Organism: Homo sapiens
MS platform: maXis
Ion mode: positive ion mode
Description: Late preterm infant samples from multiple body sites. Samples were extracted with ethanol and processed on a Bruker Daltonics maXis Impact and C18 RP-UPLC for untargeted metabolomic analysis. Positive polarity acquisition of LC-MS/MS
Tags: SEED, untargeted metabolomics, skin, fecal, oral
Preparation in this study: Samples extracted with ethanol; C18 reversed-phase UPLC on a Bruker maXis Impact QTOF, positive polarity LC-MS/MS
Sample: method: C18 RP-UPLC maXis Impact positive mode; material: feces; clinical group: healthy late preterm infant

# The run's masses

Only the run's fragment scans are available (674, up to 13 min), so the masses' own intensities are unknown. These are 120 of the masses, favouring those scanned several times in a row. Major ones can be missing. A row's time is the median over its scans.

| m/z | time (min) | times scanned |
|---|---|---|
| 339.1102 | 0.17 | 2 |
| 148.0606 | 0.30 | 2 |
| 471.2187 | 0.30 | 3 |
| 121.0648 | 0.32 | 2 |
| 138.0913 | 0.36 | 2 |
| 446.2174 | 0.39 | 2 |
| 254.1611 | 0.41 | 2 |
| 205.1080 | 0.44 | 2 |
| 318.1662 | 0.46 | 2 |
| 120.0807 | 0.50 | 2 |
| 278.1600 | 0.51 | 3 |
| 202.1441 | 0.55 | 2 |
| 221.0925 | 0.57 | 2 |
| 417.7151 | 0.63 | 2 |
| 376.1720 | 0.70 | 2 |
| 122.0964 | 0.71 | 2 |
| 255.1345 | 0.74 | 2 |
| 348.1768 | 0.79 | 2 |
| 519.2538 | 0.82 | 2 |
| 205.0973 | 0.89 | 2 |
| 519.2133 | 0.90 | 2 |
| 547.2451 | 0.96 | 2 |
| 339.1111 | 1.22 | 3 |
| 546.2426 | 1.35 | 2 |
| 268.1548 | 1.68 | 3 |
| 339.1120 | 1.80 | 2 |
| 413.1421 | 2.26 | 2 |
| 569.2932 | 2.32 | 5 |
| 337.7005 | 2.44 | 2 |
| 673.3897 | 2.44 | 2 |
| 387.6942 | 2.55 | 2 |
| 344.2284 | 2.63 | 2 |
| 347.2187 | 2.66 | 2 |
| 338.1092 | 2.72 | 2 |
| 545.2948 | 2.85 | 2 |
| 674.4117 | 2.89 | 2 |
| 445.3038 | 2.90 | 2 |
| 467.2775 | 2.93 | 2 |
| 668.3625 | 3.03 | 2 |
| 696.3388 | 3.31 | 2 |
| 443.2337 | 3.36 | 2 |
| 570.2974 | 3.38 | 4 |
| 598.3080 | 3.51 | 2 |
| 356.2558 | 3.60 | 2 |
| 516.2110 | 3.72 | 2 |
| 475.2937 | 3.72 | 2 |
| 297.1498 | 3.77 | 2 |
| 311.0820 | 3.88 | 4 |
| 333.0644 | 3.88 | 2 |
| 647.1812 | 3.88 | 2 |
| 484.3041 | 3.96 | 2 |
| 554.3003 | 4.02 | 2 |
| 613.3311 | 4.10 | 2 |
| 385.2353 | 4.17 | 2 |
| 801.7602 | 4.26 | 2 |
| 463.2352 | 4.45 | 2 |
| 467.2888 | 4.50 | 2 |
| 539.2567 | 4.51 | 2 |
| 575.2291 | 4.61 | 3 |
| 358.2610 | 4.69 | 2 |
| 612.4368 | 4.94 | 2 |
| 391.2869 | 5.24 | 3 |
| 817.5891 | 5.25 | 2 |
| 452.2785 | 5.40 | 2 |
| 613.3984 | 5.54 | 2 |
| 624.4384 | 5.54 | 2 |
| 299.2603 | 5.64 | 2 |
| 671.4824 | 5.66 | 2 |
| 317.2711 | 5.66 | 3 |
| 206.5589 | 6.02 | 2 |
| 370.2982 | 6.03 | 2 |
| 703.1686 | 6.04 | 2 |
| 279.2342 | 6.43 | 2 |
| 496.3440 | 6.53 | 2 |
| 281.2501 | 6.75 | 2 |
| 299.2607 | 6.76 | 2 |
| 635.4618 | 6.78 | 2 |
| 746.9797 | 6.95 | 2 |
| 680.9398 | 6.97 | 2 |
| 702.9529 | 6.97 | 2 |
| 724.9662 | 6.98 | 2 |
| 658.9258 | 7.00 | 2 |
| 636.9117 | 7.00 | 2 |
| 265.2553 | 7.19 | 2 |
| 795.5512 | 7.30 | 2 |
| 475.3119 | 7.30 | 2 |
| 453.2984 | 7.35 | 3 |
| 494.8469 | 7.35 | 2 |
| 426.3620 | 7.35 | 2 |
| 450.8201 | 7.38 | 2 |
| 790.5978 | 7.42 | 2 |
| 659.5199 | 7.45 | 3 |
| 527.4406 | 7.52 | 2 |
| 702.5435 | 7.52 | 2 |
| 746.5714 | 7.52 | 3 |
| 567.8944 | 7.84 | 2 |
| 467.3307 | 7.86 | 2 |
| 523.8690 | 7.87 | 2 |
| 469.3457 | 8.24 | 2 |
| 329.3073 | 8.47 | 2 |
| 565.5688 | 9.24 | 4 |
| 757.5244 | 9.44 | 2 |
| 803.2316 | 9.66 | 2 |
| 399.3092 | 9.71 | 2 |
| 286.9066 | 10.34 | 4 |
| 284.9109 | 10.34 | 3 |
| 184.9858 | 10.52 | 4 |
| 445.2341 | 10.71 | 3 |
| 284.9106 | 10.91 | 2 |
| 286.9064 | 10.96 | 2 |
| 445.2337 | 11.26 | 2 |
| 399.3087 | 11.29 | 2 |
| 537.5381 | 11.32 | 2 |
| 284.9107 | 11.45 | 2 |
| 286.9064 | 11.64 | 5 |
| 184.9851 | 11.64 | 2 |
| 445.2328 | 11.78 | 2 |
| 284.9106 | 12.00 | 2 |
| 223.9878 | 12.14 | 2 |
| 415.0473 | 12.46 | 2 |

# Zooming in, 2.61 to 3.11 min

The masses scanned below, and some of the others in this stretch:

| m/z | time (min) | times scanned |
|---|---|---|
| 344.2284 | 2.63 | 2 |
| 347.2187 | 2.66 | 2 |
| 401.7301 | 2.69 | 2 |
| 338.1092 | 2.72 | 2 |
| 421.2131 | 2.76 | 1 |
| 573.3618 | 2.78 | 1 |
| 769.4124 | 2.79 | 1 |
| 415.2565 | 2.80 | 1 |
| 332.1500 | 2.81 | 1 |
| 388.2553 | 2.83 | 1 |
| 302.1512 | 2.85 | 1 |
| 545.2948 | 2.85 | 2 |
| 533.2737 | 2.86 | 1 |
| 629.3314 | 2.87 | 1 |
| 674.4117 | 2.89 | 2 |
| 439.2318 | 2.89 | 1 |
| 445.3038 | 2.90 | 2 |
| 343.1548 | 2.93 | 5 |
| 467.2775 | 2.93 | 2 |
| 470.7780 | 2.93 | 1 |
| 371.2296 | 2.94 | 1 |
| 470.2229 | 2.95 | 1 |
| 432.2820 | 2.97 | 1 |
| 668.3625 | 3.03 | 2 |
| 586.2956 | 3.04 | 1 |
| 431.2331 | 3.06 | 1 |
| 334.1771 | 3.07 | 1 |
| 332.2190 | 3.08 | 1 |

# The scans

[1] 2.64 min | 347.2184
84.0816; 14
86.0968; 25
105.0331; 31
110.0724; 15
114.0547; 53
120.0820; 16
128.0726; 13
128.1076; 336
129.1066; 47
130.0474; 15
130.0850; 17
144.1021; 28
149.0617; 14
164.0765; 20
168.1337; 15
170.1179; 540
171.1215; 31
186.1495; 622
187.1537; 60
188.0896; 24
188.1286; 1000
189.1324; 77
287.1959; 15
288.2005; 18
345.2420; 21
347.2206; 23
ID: C16H31N2O6+; most likely C16H30N2O6 as [M+H]+. No structure assigned. Likely class: Carboxylic acids and derivatives.
Fragment ions:
347.2206 = C16H31N2O6+ (precursor)
188.1286 = C9H18NO3+
186.1495 = C10H20NO2+
170.1179 = C9H16NO2+
128.1076 = C7H14NO+
114.0547 = C5H8NO2+

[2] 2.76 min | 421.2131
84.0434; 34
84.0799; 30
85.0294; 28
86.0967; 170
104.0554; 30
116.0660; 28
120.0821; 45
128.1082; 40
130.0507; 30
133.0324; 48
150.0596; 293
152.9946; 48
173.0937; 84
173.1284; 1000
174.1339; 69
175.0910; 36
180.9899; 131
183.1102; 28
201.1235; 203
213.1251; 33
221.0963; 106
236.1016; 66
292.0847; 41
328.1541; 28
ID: C17H33N4O6S+; most likely C17H32N4O6S as [M+H]+. No structure assigned. Likely class: Polypeptides.
Fragment ions:
292.0847 = C11H18NO6S+
201.1235 = C9H17N2O3+
173.1284 = C8H17N2O2+
173.0937 = C7H13N2O3+
150.0596 = C5H12NO2S+
133.0324 = C5H9O2S+
120.0821 = C8H10N+
86.0967 = C5H12N+

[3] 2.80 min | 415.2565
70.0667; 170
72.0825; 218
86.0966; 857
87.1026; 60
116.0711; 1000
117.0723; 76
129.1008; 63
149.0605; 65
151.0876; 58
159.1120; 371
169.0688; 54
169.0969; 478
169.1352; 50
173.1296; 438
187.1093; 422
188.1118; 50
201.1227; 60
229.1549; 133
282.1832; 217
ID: C19H35N4O6+; most likely C19H34N4O6 as [M+H]+. No structure assigned.
Structure candidates for C19H34N4O6 [M+H]+, most likely first:
CC(C)CC(NC(=O)C(CO)NC(=O)C(N)C(C)C)C(=O)N1CCCC1C(=O)O (in silico), p=0.05
CCC(C)C(NC(=O)C(CO)NC(=O)C(N)C(C)C)C(=O)N1CCCC1C(=O)O (in silico), p=0.05
other, p=0.90
Fragment ions:
282.1832 = C14H24N3O3+
229.1549 = C11H21N2O3+
201.1227 = C9H17N2O3+
187.1093 = C8H15N2O3+
173.1296 = C8H17N2O2+
169.1352 = C9H17N2O+
169.0969 = C8H13N2O2+
159.1120 = C7H15N2O2+
151.0876 = C8H11N2O+
149.0605 = C9H9O2+
116.0711 = C5H10NO2+
86.0966 = C5H12N+
72.0825 = C4H10N+
70.0667 = C4H8N+

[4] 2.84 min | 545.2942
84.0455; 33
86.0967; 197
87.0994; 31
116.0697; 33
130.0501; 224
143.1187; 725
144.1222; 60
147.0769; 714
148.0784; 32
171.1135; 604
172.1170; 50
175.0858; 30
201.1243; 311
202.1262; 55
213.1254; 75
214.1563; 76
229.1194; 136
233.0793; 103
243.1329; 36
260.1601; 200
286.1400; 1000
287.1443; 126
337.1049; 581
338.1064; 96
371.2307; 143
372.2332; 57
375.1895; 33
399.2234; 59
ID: C23H41N6O9+; most likely C23H40N6O9 as [M+H]+. No structure assigned.
Fragment ions:
260.1601 = C11H22N3O4+
214.1563 = C10H20N3O2+
213.1254 = C10H17N2O3+
201.1243 = C9H17N2O3+
171.1135 = C8H15N2O2+
147.0769 = C5H11N2O3+
143.1187 = C7H15N2O+
130.0501 = C5H8NO3+
86.0967 = C5H12N+

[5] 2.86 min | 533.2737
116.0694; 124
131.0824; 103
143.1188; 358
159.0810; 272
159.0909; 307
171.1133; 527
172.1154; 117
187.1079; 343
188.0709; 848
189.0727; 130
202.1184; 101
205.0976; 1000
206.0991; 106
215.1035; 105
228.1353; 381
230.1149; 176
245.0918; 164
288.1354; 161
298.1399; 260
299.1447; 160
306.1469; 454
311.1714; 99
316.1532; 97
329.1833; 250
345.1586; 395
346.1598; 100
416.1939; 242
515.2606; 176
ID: Likely CC(NC(=O)C(N)C(C)C)C(=O)NCC(=O)NC(C(=O)NC(Cc1c[nH]c2ccccc12)C(=O)O)C(C)O or a close isomer (C25H36N6O7, [M+H]+). Likely class: Polypeptides.
Fragment ions:
515.2606 = C25H35N6O6+ (H2O lost)
416.1939 = C20H26N5O5+
288.1354 = C15H18N3O3+
230.1149 = C9H16N3O4+
228.1353 = C10H18N3O3+
205.0976 = C11H13N2O2+
202.1184 = C8H16N3O3+
188.0709 = C11H10NO2+
187.1079 = C8H15N2O3+
171.1133 = C8H15N2O2+
159.0909 = C10H11N2+
159.0810 = C11H11O+
143.1188 = C7H15N2O+
131.0824 = C5H11N2O2+

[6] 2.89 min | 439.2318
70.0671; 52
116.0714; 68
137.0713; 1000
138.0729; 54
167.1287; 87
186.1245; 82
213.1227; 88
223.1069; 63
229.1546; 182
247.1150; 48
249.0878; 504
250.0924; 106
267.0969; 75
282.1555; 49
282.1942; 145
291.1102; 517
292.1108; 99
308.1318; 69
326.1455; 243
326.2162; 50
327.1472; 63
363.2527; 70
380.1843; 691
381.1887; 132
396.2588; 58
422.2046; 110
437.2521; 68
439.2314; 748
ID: Mass differences fit NH3 to 422.2046. Small ions: 116.0714 C5H10NO2+, 70.0671 C4H8N+. No confident formula. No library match.

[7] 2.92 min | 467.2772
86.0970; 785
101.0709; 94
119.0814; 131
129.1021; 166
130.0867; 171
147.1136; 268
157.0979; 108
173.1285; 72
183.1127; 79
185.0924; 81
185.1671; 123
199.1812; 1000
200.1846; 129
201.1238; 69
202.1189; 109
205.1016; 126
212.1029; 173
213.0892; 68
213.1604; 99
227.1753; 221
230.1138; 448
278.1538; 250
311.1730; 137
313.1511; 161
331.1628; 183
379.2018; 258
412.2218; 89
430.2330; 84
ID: Small ions: 101.0709 C4H9N2O+, 86.0970 C5H12N+. No confident formula. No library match.

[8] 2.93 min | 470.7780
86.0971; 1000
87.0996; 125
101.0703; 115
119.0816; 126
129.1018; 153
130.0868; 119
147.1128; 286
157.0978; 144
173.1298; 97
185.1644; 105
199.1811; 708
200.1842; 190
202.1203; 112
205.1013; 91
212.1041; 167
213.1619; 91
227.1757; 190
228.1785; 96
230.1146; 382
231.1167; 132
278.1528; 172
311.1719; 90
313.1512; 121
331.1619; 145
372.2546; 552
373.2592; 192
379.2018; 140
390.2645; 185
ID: Small ions: 101.0703 C4H9N2O+, 86.0971 C5H12N+. No confident formula. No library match.

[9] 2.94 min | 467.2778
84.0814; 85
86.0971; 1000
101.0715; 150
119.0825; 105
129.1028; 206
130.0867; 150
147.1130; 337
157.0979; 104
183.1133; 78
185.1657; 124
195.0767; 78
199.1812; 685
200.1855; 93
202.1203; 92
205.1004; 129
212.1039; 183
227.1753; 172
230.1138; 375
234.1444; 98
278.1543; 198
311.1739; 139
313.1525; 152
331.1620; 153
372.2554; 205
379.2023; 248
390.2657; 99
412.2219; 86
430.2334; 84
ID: Small ions: 101.0715 C4H9N2O+, 86.0971 C5H12N+, 84.0814 C5H10N+. No confident formula. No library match.

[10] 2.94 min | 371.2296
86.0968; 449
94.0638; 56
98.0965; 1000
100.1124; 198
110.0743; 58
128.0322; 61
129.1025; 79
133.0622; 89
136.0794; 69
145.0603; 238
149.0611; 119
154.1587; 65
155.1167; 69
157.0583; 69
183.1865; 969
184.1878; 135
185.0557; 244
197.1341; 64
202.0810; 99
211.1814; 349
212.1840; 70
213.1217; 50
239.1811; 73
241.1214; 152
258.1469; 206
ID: Small ions: 154.1587 C10H20N+, 100.1124 C6H14N+, 98.0965 C6H12N+, 86.0968 C5H12N+. No confident formula. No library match.

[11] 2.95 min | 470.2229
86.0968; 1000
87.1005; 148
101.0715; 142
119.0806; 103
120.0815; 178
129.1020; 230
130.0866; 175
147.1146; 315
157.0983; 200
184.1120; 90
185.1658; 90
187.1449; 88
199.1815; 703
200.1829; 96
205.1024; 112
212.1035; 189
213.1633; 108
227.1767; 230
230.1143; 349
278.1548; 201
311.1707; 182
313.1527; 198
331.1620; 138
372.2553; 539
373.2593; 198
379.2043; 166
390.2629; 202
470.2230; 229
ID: Small ions: 119.0806 C4H11N2O2+, 101.0715 C4H9N2O+, 86.0968 C5H12N+. No confident formula. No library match.

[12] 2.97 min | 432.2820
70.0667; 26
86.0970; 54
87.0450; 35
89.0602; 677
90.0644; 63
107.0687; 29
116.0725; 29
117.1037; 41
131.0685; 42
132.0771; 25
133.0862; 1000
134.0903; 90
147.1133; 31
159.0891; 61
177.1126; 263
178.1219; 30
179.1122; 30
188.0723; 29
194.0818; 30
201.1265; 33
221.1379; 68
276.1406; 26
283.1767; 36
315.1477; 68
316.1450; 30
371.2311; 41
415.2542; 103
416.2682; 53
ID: Likely Nonaethylene glycol, OCCOCCOCCOCCOCCOCCOCCOCCOCCO (C18H38O10, [M+NH4]+). Likely class: Organooxygen compounds.
Structure candidates for C18H38O10 [M+NH4]+, most likely first:
Nonaethylene glycol, OCCOCCOCCOCCOCCOCCOCCOCCOCCO, p=0.85
other, p=0.15
Fragment ions:
415.2542 = C18H39O10+ (NH3 lost)
371.2311 = C16H35O9+ (piece *OCCOCCOCCOCCOCCOCCOCCOCCO)
221.1379 = C10H21O5+ (piece *CCOCCOCCOCCOCCO)
177.1126 = C8H17O4+ (piece *CCOCCOCCOCCO)
133.0862 = C6H13O3+ (piece *CCOCCOCCO)
89.0602 = C4H9O2+ (piece *CCOCCO)

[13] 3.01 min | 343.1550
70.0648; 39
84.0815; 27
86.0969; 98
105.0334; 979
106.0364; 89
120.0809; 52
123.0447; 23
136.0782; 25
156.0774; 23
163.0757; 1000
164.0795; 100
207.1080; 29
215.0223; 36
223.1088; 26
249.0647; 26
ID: Tentatively Di(propylene glycol) dibenzoate, CC(COCC(C)OC(=O)c1ccccc1)OC(=O)c1ccccc1 or a related isomer (C20H22O5, [M+H]+). A better scan would help confirm this.
Structure candidates for C20H22O5 [M+H]+, most likely first:
Di(propylene glycol) dibenzoate, CC(COCC(C)OC(=O)c1ccccc1)OC(=O)c1ccccc1, p=0.33
2-(2-benzoyloxypropoxy)propyl benzoate, CC(COC(=O)c1ccccc1)OCC(C)OC(=O)c1ccccc1, p=0.21
3-(3-benzoyloxypropoxy)propyl benzoate, O=C(OCCCOCCCOC(=O)c1ccccc1)c1ccccc1, p=0.10
3-(2-benzoyloxypropoxy)propyl benzoate, CC(COCCCOC(=O)c1ccccc1)OC(=O)c1ccccc1, p=0.03
other, p=0.33
Fragment ions:
163.0757 = C10H11O2+
105.0334 = C7H5O+

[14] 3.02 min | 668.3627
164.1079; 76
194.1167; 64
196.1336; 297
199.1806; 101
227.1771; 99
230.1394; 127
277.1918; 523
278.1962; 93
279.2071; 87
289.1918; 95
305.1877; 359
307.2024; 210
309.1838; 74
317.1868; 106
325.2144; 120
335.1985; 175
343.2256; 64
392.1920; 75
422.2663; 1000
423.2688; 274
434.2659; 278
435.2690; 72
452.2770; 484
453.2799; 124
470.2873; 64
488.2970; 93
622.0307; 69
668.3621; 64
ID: No confident formula. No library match.

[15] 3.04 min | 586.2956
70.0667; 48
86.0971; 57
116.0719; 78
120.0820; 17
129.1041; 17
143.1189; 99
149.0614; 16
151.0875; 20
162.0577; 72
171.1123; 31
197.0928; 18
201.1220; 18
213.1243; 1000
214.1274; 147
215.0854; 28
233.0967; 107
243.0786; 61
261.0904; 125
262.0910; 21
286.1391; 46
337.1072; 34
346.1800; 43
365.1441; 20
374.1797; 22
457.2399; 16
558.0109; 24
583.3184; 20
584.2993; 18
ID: C26H44N5O8S+; most likely C26H43N5O8S as [M+H]+. No structure assigned. Likely class: Polypeptides.
Fragment ions:
213.1243 = C10H17N2O3+
143.1189 = C7H15N2O+
116.0719 = C5H10NO2+
86.0971 = C5H12N+
70.0667 = C4H8N+

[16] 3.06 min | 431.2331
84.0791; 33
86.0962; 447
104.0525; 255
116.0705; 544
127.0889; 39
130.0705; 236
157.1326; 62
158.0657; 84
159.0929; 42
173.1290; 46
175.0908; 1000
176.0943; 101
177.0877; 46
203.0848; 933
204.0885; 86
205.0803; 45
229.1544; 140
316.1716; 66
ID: C19H35N4O5S+; most likely C19H34N4O5S as [M+H]+. No structure assigned. Likely class: Polypeptides. A better scan would help confirm this.
Structure candidates for C19H34N4O5S [M+H]+, most likely first:
CCC(C)C(NC(=O)C(C)N)C(=O)N1CCCC1C(=O)NC(CCSC)C(=O)O, p=0.24
CSCCC(NC(=O)C1CCCN1C(=O)C(CC(C)C)NC(=O)C(C)N)C(=O)O, p=0.15
other, p=0.61
Fragment ions:
316.1716 = C14H26N3O3S+
229.1544 = C11H21N2O3+
205.0803 = C11H13N2S+
177.0877 = C6H13N2O4+
175.0908 = C7H15N2OS+
173.1290 = C8H17N2O2+
159.0929 = C10H11N2+
158.0657 = C7H12NOS+
157.1326 = C8H17N2O+
130.0705 = C6H12NS+
116.0705 = C5H10NO2+
104.0525 = C4H10NS+
86.0962 = C5H12N+

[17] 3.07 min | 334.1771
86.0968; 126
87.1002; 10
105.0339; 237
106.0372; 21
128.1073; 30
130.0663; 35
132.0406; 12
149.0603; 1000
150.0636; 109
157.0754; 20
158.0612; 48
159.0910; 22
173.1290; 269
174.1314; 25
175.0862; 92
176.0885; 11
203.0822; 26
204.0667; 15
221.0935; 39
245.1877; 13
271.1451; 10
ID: Ion formula probably C15H25N3NaO4+. This ion alone may not settle the call.
Fragment ions:
158.0612 = C10H8NO+
149.0603 = C9H9O2+
105.0339 = C7H5O+
86.0968 = C5H12N+

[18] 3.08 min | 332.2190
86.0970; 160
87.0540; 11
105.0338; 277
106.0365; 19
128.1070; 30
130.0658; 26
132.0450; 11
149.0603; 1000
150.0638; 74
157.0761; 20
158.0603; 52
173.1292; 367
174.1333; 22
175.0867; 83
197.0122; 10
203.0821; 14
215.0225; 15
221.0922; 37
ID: C15H30N3O5+; most likely C15H29N3O5 as [M+H]+. No structure assigned. A better scan would help confirm this.
Structure candidates for C15H29N3O5 [M+H]+, most likely first:
Ser-Leu-Leu, CC(C)CC(NC(=O)C(CC(C)C)NC(=O)C(N)CO)C(=O)O, p=0.14
Ser-Ile-Leu, CCC(C)C(NC(=O)C(N)CO)C(=O)NC(CC(C)C)C(=O)O, p=0.04
Ser-Leu-Ile, CCC(C)C(NC(=O)C(CC(C)C)NC(=O)C(N)CO)C(=O)O, p=0.04
Ser-Ile-Ile, CCC(C)C(NC(=O)C(NC(=O)C(N)CO)C(C)CC)C(=O)O, p=0.03
other, p=0.75
Fragment ions:
175.0867 = C10H11N2O+
173.1292 = C8H17N2O2+
158.0603 = C10H8NO+
149.0603 = C9H9O2+
105.0338 = C7H5O+
86.0970 = C5H12N+

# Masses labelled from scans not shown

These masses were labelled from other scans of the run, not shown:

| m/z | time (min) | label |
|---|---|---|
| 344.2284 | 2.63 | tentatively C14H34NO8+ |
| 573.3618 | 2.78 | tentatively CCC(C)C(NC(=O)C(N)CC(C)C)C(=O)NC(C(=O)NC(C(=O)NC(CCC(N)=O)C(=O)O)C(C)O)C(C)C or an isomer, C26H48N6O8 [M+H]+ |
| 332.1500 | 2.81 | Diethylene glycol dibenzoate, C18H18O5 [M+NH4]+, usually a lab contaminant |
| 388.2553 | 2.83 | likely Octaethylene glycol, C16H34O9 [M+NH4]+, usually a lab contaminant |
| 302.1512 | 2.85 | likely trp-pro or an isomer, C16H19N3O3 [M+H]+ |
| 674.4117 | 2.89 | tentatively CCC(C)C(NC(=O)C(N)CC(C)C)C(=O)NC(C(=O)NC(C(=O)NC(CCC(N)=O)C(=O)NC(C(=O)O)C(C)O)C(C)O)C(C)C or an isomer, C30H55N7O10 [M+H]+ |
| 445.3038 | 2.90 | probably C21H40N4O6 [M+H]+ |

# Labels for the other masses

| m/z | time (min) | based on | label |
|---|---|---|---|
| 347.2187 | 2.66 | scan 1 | probably C16H30N2O6 [M+H]+ |
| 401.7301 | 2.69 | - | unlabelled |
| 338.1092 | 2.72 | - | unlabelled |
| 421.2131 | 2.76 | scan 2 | probably C17H32N4O6S [M+H]+ |
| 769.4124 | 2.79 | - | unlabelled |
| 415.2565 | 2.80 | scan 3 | probably C19H34N4O6 [M+H]+ |
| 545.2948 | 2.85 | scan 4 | probably C23H40N6O9 [M+H]+ |
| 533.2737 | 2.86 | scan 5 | likely CC(NC(=O)C(N)C(C)C)C(=O)NCC(=O)NC(C(=O)NC(Cc1c[nH]c2ccccc12)C(=O)O)C(C)O or an isomer, C25H36N6O7 [M+H]+ |
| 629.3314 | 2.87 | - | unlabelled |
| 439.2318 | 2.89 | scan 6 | unlabelled |
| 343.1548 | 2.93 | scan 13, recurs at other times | tentatively Di(propylene glycol) dibenzoate or an isomer, C20H22O5 [M+H]+, usually a lab contaminant (perhaps background, or a peak's tail) |
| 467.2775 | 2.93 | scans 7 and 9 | unlabelled |
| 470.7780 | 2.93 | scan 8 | unlabelled |
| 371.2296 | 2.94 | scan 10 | unlabelled |
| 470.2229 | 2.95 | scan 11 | unlabelled |
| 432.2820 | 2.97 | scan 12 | likely Nonaethylene glycol, C18H38O10 [M+NH4]+, usually a lab contaminant |
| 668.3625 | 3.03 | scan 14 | unlabelled |
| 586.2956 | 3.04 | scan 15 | probably C26H43N5O8S [M+H]+ |
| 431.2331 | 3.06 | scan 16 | probably C19H34N4O5S [M+H]+ |
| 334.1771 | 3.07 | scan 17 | tentatively C15H25N3NaO4+ |
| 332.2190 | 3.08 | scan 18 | probably C15H29N3O5 [M+H]+ |